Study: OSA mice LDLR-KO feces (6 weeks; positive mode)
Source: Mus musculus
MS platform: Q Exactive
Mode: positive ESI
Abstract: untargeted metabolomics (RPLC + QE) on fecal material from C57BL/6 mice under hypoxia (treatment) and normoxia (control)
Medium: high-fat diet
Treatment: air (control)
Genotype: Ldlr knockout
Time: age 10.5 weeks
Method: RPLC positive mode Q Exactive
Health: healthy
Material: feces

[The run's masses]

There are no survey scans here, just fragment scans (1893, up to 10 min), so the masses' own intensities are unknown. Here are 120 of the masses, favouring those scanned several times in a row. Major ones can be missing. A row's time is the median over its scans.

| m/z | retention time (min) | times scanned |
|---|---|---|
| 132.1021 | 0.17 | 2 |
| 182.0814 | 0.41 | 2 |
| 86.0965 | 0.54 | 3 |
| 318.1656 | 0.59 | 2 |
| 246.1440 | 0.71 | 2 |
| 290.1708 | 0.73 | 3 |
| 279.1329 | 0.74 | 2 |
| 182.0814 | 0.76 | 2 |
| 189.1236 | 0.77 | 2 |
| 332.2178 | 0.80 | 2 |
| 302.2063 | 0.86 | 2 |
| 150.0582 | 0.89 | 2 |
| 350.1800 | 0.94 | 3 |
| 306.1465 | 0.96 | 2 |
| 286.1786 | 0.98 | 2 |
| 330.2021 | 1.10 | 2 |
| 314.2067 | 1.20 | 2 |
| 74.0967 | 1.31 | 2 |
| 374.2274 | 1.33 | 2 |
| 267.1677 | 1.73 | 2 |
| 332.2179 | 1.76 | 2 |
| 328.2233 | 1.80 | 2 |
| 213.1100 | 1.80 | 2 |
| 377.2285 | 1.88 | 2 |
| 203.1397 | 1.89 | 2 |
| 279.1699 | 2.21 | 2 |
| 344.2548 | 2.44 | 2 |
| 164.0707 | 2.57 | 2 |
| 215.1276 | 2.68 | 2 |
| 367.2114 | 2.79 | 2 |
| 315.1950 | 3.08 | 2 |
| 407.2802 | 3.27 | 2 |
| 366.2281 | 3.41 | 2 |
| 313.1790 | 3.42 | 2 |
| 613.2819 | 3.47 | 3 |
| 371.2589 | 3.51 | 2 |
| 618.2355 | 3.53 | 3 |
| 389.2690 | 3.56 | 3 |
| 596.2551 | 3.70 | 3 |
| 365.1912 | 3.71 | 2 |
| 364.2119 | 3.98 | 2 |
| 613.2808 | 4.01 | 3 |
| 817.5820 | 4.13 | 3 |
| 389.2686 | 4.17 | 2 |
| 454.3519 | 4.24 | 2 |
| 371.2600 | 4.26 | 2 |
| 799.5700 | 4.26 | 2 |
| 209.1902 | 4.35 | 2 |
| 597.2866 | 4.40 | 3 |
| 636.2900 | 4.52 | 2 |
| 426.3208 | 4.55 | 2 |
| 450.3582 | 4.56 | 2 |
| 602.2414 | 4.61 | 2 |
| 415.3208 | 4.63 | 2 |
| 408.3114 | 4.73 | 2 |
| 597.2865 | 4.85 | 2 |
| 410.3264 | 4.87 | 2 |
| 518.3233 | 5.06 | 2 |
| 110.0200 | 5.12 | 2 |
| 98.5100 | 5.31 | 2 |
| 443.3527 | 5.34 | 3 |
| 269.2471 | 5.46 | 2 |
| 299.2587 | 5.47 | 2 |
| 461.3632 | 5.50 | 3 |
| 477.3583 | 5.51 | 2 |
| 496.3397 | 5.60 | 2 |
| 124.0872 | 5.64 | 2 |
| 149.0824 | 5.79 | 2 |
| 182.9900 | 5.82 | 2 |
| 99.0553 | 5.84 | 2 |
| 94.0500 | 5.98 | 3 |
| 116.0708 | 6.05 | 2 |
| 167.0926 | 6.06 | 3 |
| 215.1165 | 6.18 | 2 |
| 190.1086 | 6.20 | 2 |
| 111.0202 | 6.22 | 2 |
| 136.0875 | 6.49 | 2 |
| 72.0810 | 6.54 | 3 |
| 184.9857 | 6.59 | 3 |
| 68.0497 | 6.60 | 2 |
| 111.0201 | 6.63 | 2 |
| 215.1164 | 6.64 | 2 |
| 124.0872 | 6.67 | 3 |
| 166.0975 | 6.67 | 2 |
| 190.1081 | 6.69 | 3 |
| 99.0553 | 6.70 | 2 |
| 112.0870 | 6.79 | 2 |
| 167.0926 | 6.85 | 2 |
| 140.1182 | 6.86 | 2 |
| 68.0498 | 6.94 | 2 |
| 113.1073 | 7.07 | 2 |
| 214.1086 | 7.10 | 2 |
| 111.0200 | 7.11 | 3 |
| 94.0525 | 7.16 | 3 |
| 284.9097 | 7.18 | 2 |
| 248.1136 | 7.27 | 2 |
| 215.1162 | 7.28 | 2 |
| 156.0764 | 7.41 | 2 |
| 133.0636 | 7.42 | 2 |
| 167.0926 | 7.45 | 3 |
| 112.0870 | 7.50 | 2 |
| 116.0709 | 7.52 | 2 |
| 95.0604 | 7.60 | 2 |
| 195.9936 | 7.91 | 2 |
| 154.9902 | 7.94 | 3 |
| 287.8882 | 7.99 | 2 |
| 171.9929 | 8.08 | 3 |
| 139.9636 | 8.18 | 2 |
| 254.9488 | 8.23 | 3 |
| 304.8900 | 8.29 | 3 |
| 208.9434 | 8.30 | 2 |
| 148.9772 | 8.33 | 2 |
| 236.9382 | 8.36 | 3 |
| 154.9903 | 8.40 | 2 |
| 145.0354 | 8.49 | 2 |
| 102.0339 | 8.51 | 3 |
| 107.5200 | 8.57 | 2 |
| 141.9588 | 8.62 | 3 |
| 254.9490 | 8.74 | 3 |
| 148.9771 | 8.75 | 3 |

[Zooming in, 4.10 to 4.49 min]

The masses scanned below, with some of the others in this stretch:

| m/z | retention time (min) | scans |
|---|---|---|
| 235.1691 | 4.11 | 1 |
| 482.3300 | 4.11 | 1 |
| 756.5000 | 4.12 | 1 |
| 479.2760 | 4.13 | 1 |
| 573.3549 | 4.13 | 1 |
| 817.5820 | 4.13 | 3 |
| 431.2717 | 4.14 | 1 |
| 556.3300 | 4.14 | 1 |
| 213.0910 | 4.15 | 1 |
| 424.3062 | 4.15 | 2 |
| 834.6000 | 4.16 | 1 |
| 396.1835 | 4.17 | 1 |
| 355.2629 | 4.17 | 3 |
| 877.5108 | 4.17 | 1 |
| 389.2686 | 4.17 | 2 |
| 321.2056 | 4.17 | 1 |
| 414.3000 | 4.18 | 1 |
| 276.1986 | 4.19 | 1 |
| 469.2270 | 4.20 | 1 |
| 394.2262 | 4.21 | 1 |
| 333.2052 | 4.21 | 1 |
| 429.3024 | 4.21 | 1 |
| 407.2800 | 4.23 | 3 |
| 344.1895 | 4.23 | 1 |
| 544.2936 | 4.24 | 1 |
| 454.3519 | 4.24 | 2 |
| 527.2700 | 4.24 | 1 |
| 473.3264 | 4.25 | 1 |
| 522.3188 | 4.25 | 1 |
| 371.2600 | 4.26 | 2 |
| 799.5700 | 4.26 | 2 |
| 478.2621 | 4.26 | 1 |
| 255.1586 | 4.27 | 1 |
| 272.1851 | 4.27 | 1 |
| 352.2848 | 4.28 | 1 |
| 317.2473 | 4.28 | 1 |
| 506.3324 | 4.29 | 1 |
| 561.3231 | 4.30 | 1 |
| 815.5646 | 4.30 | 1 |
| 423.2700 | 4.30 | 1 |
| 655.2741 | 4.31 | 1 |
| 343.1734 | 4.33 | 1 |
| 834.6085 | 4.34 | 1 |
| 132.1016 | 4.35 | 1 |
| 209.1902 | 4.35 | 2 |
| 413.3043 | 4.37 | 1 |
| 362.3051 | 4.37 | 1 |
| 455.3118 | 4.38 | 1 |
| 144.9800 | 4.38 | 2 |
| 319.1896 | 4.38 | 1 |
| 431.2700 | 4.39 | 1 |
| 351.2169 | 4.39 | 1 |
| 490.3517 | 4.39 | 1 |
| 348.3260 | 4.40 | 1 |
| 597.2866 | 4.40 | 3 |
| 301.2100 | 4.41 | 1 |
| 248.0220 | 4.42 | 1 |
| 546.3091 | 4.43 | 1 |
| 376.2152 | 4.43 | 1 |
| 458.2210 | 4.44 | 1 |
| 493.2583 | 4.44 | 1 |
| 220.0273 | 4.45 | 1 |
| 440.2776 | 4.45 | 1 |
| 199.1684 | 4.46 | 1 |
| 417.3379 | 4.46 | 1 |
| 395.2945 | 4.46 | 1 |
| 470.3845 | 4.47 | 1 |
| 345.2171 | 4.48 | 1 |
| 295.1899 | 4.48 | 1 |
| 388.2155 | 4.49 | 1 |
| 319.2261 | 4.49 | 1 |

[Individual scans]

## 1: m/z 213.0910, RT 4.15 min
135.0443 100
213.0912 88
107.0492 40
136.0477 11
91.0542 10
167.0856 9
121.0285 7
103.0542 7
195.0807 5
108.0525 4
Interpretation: The ion is C14H13O2+. Estimated probability 1.00.
Peak formulas, by exact mass: 91.0542 C7H7+; 103.0542 C8H7+; 107.0492 C7H7O+; 121.0285 C7H5O2+ loss of C7H8; 135.0443 C8H7O2+ loss of C6H6; 167.0856 C13H11+ loss of CH2O2; 195.0807 C14H11O+ loss of H2O; 213.0912 C14H13O2+ precursor

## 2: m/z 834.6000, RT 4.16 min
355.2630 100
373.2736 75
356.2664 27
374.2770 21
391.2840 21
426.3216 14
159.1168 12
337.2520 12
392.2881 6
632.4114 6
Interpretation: The ion is C48H84NO10+. Estimated probability 0.95.
Peak formulas, by exact mass: 159.1168 C12H15+; 337.2520 C24H33O+; 355.2630 C24H35O2+; 373.2736 C24H37O3+; 391.2840 C24H39O4+; 426.3216 C24H44NO5+

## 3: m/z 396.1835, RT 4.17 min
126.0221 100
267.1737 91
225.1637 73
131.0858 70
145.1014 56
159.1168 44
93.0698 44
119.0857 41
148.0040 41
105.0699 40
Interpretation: The ion is best explained as C20H30NO5S+.
Peak formulas, by exact mass: 93.0698 C7H9+; 105.0699 C8H9+; 119.0857 C9H11+; 126.0221 C2H8NO3S+; 131.0858 C10H11+; 145.1014 C11H13+; 159.1168 C12H15+; 225.1637 C17H21+; 267.1737 C19H23O+

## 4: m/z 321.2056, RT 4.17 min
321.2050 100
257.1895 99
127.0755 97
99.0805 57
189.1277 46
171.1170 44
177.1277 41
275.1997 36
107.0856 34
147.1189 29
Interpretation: Ion C19H29O4+, likely [M+H]+ of C19H28O4; structure open. Estimated probability 0.72.
Peak formulas, by exact mass: 99.0805 C6H11O+; 107.0856 C8H11+; 127.0755 C7H11O2+; 171.1170 C13H15+; 177.1277 C12H17O+; 189.1277 C13H17O+; 257.1895 C18H25O+ loss of CH2O2 + H2O; 275.1997 C18H27O2+ loss of CH2O2; 321.2050 C19H29O4+ precursor

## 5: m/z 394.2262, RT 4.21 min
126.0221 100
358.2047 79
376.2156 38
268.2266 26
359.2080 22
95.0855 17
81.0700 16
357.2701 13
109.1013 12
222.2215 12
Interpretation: Ion C18H36NO6S+, likely [M+H]+ of C18H35NO6S; structure open. Estimated probability 0.99. Likely class: Fatty Acyls.
Peak formulas, by exact mass: 81.0700 C6H9+; 95.0855 C7H11+; 109.1013 C8H13+; 126.0221 C2H8NO3S+; 222.2215 C15H28N+; 268.2266 C16H30NO2+; 358.2047 C18H32NO4S+ loss of 2 H2O; 376.2156 C18H34NO5S+ loss of H2O
Candidates for C18H35NO6S [M+H]+, with the chance of each: O=C(O)CCCCCCCCCCCCCCC(=O)NCCS(=O)(=O)O (in silico) (19%); none of these (81%)

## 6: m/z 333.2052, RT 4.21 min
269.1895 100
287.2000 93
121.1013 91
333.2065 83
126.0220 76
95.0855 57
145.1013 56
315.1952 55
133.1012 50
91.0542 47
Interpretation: Ion formula probably C20H29O4+. Estimated probability 0.74.
Peak formulas, by exact mass: 91.0542 C7H7+; 95.0855 C7H11+; 121.1013 C9H13+; 133.1012 C10H13+; 145.1013 C11H13+; 269.1895 C19H25O+ loss of CH2O2 + H2O; 287.2000 C19H27O2+ loss of CH2O2; 315.1952 C20H27O3+ loss of H2O; 333.2065 C20H29O4+ precursor

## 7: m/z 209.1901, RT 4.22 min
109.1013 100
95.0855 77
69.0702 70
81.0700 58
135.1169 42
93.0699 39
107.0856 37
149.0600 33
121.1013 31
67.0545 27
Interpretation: Ion C14H25O+, likely [M+H]+ of C14H24O; structure open. Estimated probability 0.77.
Peak formulas, by exact mass: 67.0545 C5H7+; 69.0702 C5H9+; 81.0700 C6H9+; 93.0699 C7H9+; 95.0855 C7H11+; 107.0856 C8H11+; 109.1013 C8H13+; 121.1013 C9H13+ loss of C5H12O; 135.1169 C10H15+ loss of C4H10O

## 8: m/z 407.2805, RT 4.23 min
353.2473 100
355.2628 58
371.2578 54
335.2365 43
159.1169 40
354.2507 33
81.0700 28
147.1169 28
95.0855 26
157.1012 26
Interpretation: Level 3: C24H38O5 | [M+H]+ | CC(CCC(=O)O)C1CCC2C3C(=O)C(O)C4CC(O)CCC4(C)C3CCC12C or isomer.
Peak formulas, by exact mass: 81.0700 C6H9+; 95.0855 C7H11+; 147.1169 C11H15+; 157.1012 C12H13+; 159.1169 C12H15+; 335.2365 C24H31O+; 353.2473 C24H33O2+ loss of 3 H2O; 371.2578 C24H35O3+ loss of 2 H2O

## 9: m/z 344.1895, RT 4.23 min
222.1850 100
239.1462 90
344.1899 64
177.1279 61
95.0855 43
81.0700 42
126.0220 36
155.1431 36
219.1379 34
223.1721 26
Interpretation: The ion is C17H30NO4S+. Estimated probability 0.92.
Peak formulas, by exact mass: 81.0700 C6H9+; 95.0855 C7H11+; 126.0220 C2H8NO3S+; 155.1431 C10H19O+; 177.1279 C12H17O+; 219.1379 C14H19O2+; 222.1850 C14H24NO+; 239.1462 C14H23OS+; 344.1899 C17H30NO4S+ precursor

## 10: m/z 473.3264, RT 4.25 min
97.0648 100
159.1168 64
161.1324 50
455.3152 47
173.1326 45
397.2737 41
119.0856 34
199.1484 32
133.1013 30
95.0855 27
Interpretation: Level 3: related to the [M+H-H2O]+ ion of Asiatic Acid, CC1CCC2(C(=O)O)CCC3(C)C(=CCC4C5(C)CC(O)C(O)C(C)(CO)C5CCC43C)C2C1C, with +O -CH2 (+1.9793 Da). That gives C29H45O5+. Treat the relationship as a lead only.
Peak formulas, by exact mass: 95.0855 C7H11+; 97.0648 C6H9O+; 119.0856 C9H11+; 133.1013 C10H13+; 159.1168 C12H15+; 161.1324 C12H17+; 173.1326 C13H17+; 199.1484 C15H19+; 455.3152 C29H43O4+ loss of H2O

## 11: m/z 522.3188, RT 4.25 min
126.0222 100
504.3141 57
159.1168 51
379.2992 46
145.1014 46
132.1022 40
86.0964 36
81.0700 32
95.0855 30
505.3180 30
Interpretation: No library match. No confident formula. By mass alone: 159.1168 C12H15+, 145.1014 C11H13+, 95.0855 C7H11+, 86.0964 C5H12N+, 81.0700 C6H9+. Possible markers: 86.0964 (leucine or isoleucine immonium).

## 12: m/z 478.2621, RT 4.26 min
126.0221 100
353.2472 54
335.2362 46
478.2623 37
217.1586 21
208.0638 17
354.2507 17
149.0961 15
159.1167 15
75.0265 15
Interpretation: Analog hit: taurohyocholic acid | CC(CCC(=O)NCCS(=O)(=O)O)C1CCC2C3C(O)C(O)C4CC(O)CCC4(C)C3CCC12C | [M+H-2H2O]+ | delta -2.0157 | -H2. Ion formula C26H40NO5S+. The scaffold is a hypothesis.
Peak formulas, by exact mass: 126.0221 C2H8NO3S+; 159.1167 C12H15+; 208.0638 C7H14NO4S+; 335.2362 C24H31O+; 353.2472 C24H33O2+; 478.2623 C26H40NO5S+ precursor

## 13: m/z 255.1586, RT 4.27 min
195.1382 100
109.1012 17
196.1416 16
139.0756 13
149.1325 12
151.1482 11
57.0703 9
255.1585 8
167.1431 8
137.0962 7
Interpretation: The ion is C14H23O4+. Estimated probability 0.99.
Peak formulas, by exact mass: 57.0703 C4H9+; 109.1012 C8H13+; 137.0962 C9H13O+; 139.0756 C8H11O2+; 149.1325 C11H17+; 151.1482 C11H19+; 167.1431 C11H19O+ loss of C3H4O3; 195.1382 C12H19O2+ loss of C2H4O2; 255.1585 C14H23O4+ precursor

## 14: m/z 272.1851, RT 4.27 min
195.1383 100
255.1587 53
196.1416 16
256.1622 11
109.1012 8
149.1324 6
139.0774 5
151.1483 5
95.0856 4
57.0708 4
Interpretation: Ion C14H26NO4+, likely [M+NH4]+ of C14H22O4; structure open. Estimated probability 0.99.
Peak formulas, by exact mass: 95.0856 C7H11+; 109.1012 C8H13+; 149.1324 C11H17+; 151.1483 C11H19+; 195.1383 C12H19O2+ loss of C2H7NO2; 255.1587 C14H23O4+ loss of NH3
Candidates for C14H22O4 [M+NH4]+, with the chance of each: CCC1(C(C)C)OC(=O)C(=C(C)OC(C)=O)C1C (17%); CC(C)(C)CC(C)(C)C1=CC(=O)OC1CC(=O)O (6%); CCC1(CC)OC(=O)C(=C(C)OC(C)=O)C1(C)C (5%); none of these (72%)

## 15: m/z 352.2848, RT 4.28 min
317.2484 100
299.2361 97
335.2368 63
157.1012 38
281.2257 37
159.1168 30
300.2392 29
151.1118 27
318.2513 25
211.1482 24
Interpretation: Ion C21H38NO3+, likely [M+NH4]+ of C21H34O3; structure open. Estimated probability 0.74. Likely class: Steroids and steroid derivatives.
Peak formulas, by exact mass: 151.1118 C10H15O+; 157.1012 C12H13+; 159.1168 C12H15+; 281.2257 C21H29+; 299.2361 C21H31O+ loss of 2 H2O + NH3; 317.2484 C21H33O2+ loss of H2O + NH3
Candidates for C21H34O3 [M+NH4]+, with the chance of each: CC(=O)C1CCC2C3CC(O)C4CC(O)CCC4(C)C3CCC12C (34%); 5alpha-pregnan-3alpha,11beta-diol-20-one, CC(=O)C1CCC2C3CCC4CC(O)CCC4(C)C3C(O)CC12C (24%); CC(=O)C1(O)CCC2C3CCC4CC(O)CCC4(C)C3CCC21C (7%); 3alpha,12alpha-Dihydroxy-5beta-pregnan-20-one, CC(=O)C1CCC2C3CCC4CC(O)CCC4(C)C3CC(O)C12C (6%); CCC1C(=O)CC2C3CCC4CC(O)C(O)CC4(C)C3CCC12C (3%); none of these (26%)

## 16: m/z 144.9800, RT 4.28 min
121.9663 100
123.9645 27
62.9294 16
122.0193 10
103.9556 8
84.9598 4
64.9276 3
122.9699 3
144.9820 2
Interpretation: Reads as inorganic or metal-containing ion. Estimated probability 0.80.

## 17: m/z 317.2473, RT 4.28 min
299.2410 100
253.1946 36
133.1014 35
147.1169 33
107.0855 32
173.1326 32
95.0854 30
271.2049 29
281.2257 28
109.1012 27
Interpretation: Appears at about the same time as scan 15, and the two masses fit one molecule, C21H34O3, as [M+NH4]+ there and [M+H-H2O]+ here. The ion is then C21H33O2+.
Peak formulas, by exact mass: 95.0854 C7H11+; 107.0855 C8H11+; 109.1012 C8H13+; 133.1014 C10H13+; 147.1169 C11H15+; 173.1326 C13H17+; 253.1946 C19H25+; 271.2049 C19H27O+ loss of C2H6O; 281.2257 C21H29+ loss of 2 H2O
Candidates for C21H32O2 [M+H]+, with the chance of each: 5beta-pregnan-3,20-dione, CC(=O)C1CCC2C3CCC4CC(=O)CCC4(C)C3CCC12C (40%); CC12CCC(O)CC1=CCC1C2CCC2(C)C1CCC21CCO1 (13%); none of these (47%)

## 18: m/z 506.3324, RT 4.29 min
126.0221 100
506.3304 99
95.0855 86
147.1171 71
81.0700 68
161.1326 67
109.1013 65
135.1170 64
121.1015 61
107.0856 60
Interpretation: [M+H-2H2O]+ of C29H51NO6S; a weak lead is 3alpha,7alpha-dihydroxy-5beta-cholestan-26-oyl taurine, CC(CCCC(C)C1CCC2C3C(O)CC4CC(O)CCC4(C)C3CCC12C)C(=O)NCCS(=O)(=O)O or something close to it. Estimated probability 0.51.
Peak formulas, by exact mass: 81.0700 C6H9+; 95.0855 C7H11+; 107.0856 C8H11+; 109.1013 C8H13+; 121.1015 C9H13+; 126.0221 C2H8NO3S+; 135.1170 C10H15+; 147.1171 C11H15+; 161.1326 C12H17+; 506.3304 C29H48NO4S+ precursor
Candidates for C29H51NO6S [M+H-2H2O]+, with the chance of each: 3alpha,7alpha-dihydroxy-5beta-cholestan-26-oyl taurine, CC(CCCC(C)C1CCC2C3C(O)CC4CC(O)CCC4(C)C3CCC12C)C(=O)NCCS(=O)(=O)O (39%); none of these (61%)

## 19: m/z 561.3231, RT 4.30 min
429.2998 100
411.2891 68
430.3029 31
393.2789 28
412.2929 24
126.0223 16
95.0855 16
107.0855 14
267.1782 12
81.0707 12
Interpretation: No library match. No confident formula. By mass alone: 107.0855 C8H11+, 95.0855 C7H11+, 81.0707 C6H9+.

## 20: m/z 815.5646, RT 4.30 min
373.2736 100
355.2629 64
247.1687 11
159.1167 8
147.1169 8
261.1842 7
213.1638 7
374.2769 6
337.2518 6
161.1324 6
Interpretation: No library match. No confident formula. By mass alone: 161.1324 C12H17+, 159.1167 C12H15+, 147.1169 C11H15+.

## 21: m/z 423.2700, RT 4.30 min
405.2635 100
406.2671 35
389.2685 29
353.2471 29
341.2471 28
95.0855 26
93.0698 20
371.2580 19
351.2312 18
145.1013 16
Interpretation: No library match. No confident formula. By mass alone: 145.1013 C11H13+, 95.0855 C7H11+, 93.0698 C7H9+.

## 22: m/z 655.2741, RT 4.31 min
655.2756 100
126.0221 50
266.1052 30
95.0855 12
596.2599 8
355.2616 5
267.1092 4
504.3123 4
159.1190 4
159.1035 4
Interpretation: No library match. No confident formula. By mass alone: 95.0855 C7H11+.

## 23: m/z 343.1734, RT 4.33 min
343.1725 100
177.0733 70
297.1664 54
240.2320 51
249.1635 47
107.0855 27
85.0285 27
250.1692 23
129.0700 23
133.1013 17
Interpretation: Ion formula probably C21H27O2S+. Estimated probability 0.58.
Peak formulas, by exact mass: 85.0285 C4H5O2+; 107.0855 C8H11+; 129.0700 C10H9+; 133.1013 C10H13+; 177.0733 C11H13S+; 249.1635 C19H21+ loss of C2H6O2S; 297.1664 C20H25S+ loss of CH2O2; 343.1725 C21H27O2S+ precursor

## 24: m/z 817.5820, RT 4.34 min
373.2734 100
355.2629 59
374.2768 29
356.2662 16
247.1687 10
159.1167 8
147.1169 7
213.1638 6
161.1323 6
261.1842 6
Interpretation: The ion is C48H81O10+. Estimated probability 1.00.
Peak formulas, by exact mass: 147.1169 C11H15+; 159.1167 C12H15+; 161.1323 C12H17+; 213.1638 C16H21+; 247.1687 C16H23O2+; 261.1842 C17H25O2+; 355.2629 C24H35O2+; 373.2734 C24H37O3+

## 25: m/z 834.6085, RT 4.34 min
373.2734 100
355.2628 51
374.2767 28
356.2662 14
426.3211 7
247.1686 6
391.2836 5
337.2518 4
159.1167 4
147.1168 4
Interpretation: The ion is C48H84NO10+. Estimated probability 0.95.
Peak formulas, by exact mass: 159.1167 C12H15+; 247.1686 C16H23O2+; 337.2518 C24H33O+; 355.2628 C24H35O2+; 373.2734 C24H37O3+; 391.2836 C24H39O4+; 426.3211 C24H44NO5+

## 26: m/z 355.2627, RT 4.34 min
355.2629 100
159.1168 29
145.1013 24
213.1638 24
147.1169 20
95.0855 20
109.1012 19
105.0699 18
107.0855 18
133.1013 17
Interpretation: The ion is C24H35O2+. Possibly formed in the source. Estimated probability 1.00.
Peak formulas, by exact mass: 95.0855 C7H11+; 105.0699 C8H9+; 107.0855 C8H11+; 109.1012 C8H13+; 133.1013 C10H13+; 145.1013 C11H13+; 147.1169 C11H15+; 159.1168 C12H15+; 213.1638 C16H21+; 355.2629 C24H35O2+ precursor

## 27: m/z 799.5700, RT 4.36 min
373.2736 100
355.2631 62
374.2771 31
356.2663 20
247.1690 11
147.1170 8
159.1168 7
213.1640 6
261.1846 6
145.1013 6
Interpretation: The ion is C48H79O9+. This ion alone may not settle the call. Estimated probability 0.92.
Peak formulas, by exact mass: 145.1013 C11H13+; 147.1170 C11H15+; 159.1168 C12H15+; 213.1640 C16H21+; 247.1690 C16H23O2+; 261.1846 C17H25O2+; 355.2631 C24H35O2+; 373.2736 C24H37O3+

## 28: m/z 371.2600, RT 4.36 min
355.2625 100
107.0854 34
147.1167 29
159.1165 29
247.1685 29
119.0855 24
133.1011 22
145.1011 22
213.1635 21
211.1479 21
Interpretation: Comes out with scan 8, and together they fit one molecule, C24H38O5, as [M+H]+ there and [M+H-2H2O]+ here. The ion is then C24H35O3+.
Peak formulas, by exact mass: 107.0854 C8H11+; 119.0855 C9H11+; 133.1011 C10H13+; 145.1011 C11H13+; 147.1167 C11H15+; 159.1165 C12H15+; 211.1479 C16H19+; 213.1635 C16H21+; 247.1685 C16H23O2+

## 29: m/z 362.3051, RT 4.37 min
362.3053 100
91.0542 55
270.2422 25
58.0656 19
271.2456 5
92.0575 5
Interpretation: [M]+ of C23H40NO2; probably C[N+](C)(CCCCCCCCCCCCCC(=O)O)Cc1ccccc1 or a near isomer. Estimated probability 0.77.
Peak formulas, by exact mass: 58.0656 C3H8N+; 91.0542 C7H7+; 270.2422 C16H32NO2+ loss of C7H8; 362.3053 C23H40NO2+ precursor

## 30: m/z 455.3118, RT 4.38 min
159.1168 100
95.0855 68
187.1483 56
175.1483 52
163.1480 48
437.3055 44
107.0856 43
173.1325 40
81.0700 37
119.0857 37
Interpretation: The ion is C29H43O4+. Estimated probability 1.00.
Peak formulas, by exact mass: 81.0700 C6H9+; 95.0855 C7H11+; 107.0856 C8H11+; 119.0857 C9H11+; 159.1168 C12H15+; 163.1480 C12H19+; 173.1325 C13H17+; 175.1483 C13H19+; 187.1483 C14H19+; 437.3055 C29H41O3+ loss of H2O

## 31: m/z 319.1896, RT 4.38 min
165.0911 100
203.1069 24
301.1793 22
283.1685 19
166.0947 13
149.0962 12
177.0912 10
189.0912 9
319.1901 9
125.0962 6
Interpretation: The ion is C19H27O4+. Estimated probability 1.00.
Peak formulas, by exact mass: 125.0962 C8H13O+; 149.0962 C10H13O+; 165.0911 C10H13O2+; 177.0912 C11H13O2+; 189.0912 C12H13O2+; 203.1069 C13H15O2+; 283.1685 C19H23O2+ loss of 2 H2O; 301.1793 C19H25O3+ loss of H2O; 319.1901 C19H27O4+ precursor

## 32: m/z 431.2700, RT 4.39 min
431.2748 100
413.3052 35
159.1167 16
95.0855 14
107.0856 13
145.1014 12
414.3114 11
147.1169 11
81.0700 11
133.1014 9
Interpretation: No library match. No confident formula. By mass alone: 159.1167 C12H15+, 147.1169 C11H15+, 145.1014 C11H13+, 133.1014 C10H13+, 107.0856 C8H11+, 95.0855 C7H11+, 81.0700 C6H9+.

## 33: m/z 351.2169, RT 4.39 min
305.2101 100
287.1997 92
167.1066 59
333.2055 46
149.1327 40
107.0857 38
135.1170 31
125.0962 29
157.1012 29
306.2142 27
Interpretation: Ion C20H31O5+, likely [M+H]+ of C20H30O5; structure open. Estimated probability 0.94.
Peak formulas, by exact mass: 107.0857 C8H11+; 125.0962 C8H13O+; 135.1170 C10H15+; 149.1327 C11H17+; 157.1012 C12H13+; 167.1066 C10H15O2+; 287.1997 C19H27O2+ loss of CH2O2 + H2O; 305.2101 C19H29O3+ loss of CH2O2; 333.2055 C20H29O4+ loss of H2O

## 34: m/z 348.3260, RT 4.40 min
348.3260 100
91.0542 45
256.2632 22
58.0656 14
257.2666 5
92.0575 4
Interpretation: Ion C23H42NO+, likely [M]+ of C23H42NO; structure open. Estimated probability 0.88. Likely class: Benzene and substituted derivatives.
Peak formulas, by exact mass: 58.0656 C3H8N+; 91.0542 C7H7+; 256.2632 C16H34NO+ loss of C7H8; 348.3260 C23H42NO+ precursor
Candidates for C23H42NO [M]+, with the chance of each: CCCCCCCCCCCCC(O)C[N+](C)(C)Cc1ccccc1 (in silico) (16%); none of these (84%)

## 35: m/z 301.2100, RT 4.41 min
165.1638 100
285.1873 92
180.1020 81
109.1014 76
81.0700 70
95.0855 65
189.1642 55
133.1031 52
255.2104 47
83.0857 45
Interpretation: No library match. No confident formula. By mass alone: 165.1638 C12H21+, 95.0855 C7H11+, 83.0857 C6H11+, 81.0700 C6H9+.

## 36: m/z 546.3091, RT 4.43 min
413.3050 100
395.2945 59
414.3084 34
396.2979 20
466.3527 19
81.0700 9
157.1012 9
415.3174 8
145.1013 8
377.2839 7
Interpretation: Ion formula probably C27H48NO8S+.

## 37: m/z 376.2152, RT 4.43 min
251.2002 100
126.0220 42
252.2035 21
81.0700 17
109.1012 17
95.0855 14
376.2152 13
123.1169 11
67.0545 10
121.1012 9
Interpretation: Tentatively the lipid FA 16:2;O amide of taurine (C18H33NO5S, [M+H]+). Estimated probability 0.63.
Peak formulas, by exact mass: 67.0545 C5H7+; 81.0700 C6H9+; 95.0855 C7H11+; 109.1012 C8H13+; 121.1012 C9H13+; 123.1169 C9H15+; 126.0220 C2H8NO3S+; 251.2002 C16H27O2+; 376.2152 C18H34NO5S+ precursor

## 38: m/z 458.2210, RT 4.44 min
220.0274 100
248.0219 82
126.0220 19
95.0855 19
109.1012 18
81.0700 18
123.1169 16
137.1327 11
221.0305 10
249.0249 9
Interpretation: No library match. Formula candidates: C22H36NO7S+ 0.69. Top candidate: [M+H]+ of C22H35NO7S. Assuming C22H36NO7S+: assigned product ions: 248.0219 C8H10NO6S+, 220.0274 C7H10NO5S+, 137.1327 C10H17+, 126.0220 C2H8NO3S+, 123.1169 C9H15+, 109.1012 C8H13+, 95.0855 C7H11+, 81.0700 C6H9+.

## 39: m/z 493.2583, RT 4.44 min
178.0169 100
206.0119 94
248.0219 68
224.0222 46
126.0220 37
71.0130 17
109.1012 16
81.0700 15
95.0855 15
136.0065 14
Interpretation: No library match. No confident formula. By mass alone: 109.1012 C8H13+, 95.0855 C7H11+, 81.0700 C6H9+, 71.0130 C3H3O2+.

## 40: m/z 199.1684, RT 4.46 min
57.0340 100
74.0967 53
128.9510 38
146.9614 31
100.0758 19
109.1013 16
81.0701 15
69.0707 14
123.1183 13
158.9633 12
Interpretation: Ion C12H23O2+, likely [M+H]+ of C12H22O2; structure open. Estimated probability 0.88.
Peak formulas, by exact mass: 57.0340 C3H5O+; 69.0707 C5H9+; 81.0701 C6H9+; 109.1013 C8H13+ loss of C4H10O2

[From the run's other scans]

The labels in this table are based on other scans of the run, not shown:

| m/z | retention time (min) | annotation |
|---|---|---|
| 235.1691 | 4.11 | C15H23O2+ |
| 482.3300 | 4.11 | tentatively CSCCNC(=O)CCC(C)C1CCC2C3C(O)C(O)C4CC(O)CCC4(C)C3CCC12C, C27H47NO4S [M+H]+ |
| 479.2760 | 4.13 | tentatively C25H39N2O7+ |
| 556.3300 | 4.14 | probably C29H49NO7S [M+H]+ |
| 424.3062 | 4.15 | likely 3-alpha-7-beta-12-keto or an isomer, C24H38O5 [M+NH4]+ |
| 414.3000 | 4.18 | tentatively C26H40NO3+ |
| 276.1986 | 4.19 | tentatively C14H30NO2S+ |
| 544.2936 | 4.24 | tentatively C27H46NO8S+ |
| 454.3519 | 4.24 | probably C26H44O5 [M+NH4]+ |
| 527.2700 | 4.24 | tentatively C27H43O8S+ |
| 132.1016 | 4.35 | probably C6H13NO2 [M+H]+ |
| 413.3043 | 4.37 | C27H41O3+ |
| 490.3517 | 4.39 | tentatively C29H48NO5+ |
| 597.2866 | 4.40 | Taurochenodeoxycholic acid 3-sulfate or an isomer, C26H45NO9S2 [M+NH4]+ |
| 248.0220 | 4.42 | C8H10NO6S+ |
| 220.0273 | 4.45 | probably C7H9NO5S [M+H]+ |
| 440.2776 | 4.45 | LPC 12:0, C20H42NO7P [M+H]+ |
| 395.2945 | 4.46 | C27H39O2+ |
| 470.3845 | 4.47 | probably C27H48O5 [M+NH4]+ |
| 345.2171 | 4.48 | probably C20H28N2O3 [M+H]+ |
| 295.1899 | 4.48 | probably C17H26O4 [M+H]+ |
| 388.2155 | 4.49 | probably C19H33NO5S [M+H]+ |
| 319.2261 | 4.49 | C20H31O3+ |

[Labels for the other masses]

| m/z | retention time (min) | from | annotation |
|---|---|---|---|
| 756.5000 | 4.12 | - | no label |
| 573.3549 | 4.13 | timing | probably [M+NH4]+ of the molecule that gives 556.3300 (C29H49NO7S) |
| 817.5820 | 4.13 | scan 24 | C48H81O10+ |
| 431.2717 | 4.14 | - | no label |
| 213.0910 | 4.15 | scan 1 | C14H13O2+ |
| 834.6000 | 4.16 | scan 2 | C48H84NO10+ |
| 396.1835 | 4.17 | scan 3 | C20H30NO5S+ |
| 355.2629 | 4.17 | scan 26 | C24H35O2+ |
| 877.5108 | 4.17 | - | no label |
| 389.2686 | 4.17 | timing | probably [M+H-H2O]+ of the molecule that gives 424.3062 (likely 3-alpha-7-beta-12-keto or an isomer) |
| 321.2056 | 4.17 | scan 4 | probably C19H28O4 [M+H]+ |
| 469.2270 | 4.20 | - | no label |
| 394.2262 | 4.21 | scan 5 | probably C18H35NO6S [M+H]+ |
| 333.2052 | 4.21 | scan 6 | tentatively C20H29O4+ |
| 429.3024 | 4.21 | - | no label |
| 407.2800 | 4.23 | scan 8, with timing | tentatively CC(CCC(=O)O)C1CCC2C3C(=O)C(O)C4CC(O)CCC4(C)C3CCC12C or an isomer, C24H38O5 [M+H]+, though it may just be [M+H]+ of the molecule that gives 424.3062 (likely 3-alpha-7-beta-12-keto or an isomer) |
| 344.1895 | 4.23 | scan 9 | C17H30NO4S+ |
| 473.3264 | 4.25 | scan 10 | C29H45O5+ |
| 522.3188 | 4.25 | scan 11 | no label |
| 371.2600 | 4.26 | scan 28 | C24H35O3+ |
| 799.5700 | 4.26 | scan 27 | probably C48H79O9+ |
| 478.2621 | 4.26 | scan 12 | C26H40NO5S+ |
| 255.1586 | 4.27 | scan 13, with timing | probably [M+H]+ of the molecule that gives 272.1851 (C14H22O4) |
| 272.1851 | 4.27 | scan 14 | probably C14H22O4 [M+NH4]+ |
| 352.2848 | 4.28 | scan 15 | probably C21H34O3 [M+NH4]+ |
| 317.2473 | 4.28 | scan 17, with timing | probably [M+H-H2O]+ of the molecule that gives 352.2848 (C21H34O3) |
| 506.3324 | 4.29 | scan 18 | tentatively 3alpha,7alpha-dihydroxy-5beta-cholestan-26-oyl taurine or an isomer, C29H51NO6S [M+H-2H2O]+ |
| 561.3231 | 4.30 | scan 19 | no label |
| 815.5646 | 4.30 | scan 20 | no label |
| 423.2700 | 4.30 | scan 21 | no label |
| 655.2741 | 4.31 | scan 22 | no label |
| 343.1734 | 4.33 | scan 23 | tentatively C21H27O2S+ |
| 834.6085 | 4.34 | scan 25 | C48H84NO10+ |
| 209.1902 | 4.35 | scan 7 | probably C14H24O [M+H]+ |
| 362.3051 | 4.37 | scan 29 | likely C[N+](C)(CCCCCCCCCCCCCC(=O)O)Cc1ccccc1 or an isomer, C23H40NO2 [M]+ |
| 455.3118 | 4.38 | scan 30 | C29H43O4+ |
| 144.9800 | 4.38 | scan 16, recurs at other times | probably an inorganic or metal-containing ion (perhaps background, or a peak's tail) |
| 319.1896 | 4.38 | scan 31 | C19H27O4+ |
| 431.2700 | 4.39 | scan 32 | no label |
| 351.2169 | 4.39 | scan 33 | probably C20H30O5 [M+H]+ |
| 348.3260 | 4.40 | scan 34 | probably C23H42NO [M]+ |
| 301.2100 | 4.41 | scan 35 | no label |
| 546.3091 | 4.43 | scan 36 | tentatively C27H48NO8S+ |
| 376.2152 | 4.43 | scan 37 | tentatively FA 16:2;O amide of taurine, C18H33NO5S [M+H]+ |
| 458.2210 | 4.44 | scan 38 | no label |
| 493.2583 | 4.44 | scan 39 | no label |
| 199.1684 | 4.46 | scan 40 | probably C12H22O2 [M+H]+ |
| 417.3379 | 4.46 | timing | probably [M+H-2H2O]+ of the molecule that gives 470.3845 (C27H48O5) |

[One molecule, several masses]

- At 4.14 min, 2 masses probably come from one molecule, C29H49NO7S: 556.3300 [M+H]+ and 573.3549 [M+NH4]+.
- At 4.15 min, 2 masses probably come from one molecule, likely 3-alpha-7-beta-12-keto or an isomer (C24H38O5): 424.3062 [M+NH4]+ and 389.2686 [M+H-H2O]+.
- At 4.27 min, 2 masses probably come from one molecule, C14H22O4: 272.1851 [M+NH4]+ and 255.1586 [M+H]+.
- At 4.28 min, 2 masses probably come from one molecule, C21H34O3: 352.2848 [M+NH4]+ and 317.2473 [M+H-H2O]+.
- At 4.47 min, 2 masses probably come from one molecule, C27H48O5: 470.3845 [M+NH4]+ and 417.3379 [M+H-2H2O]+.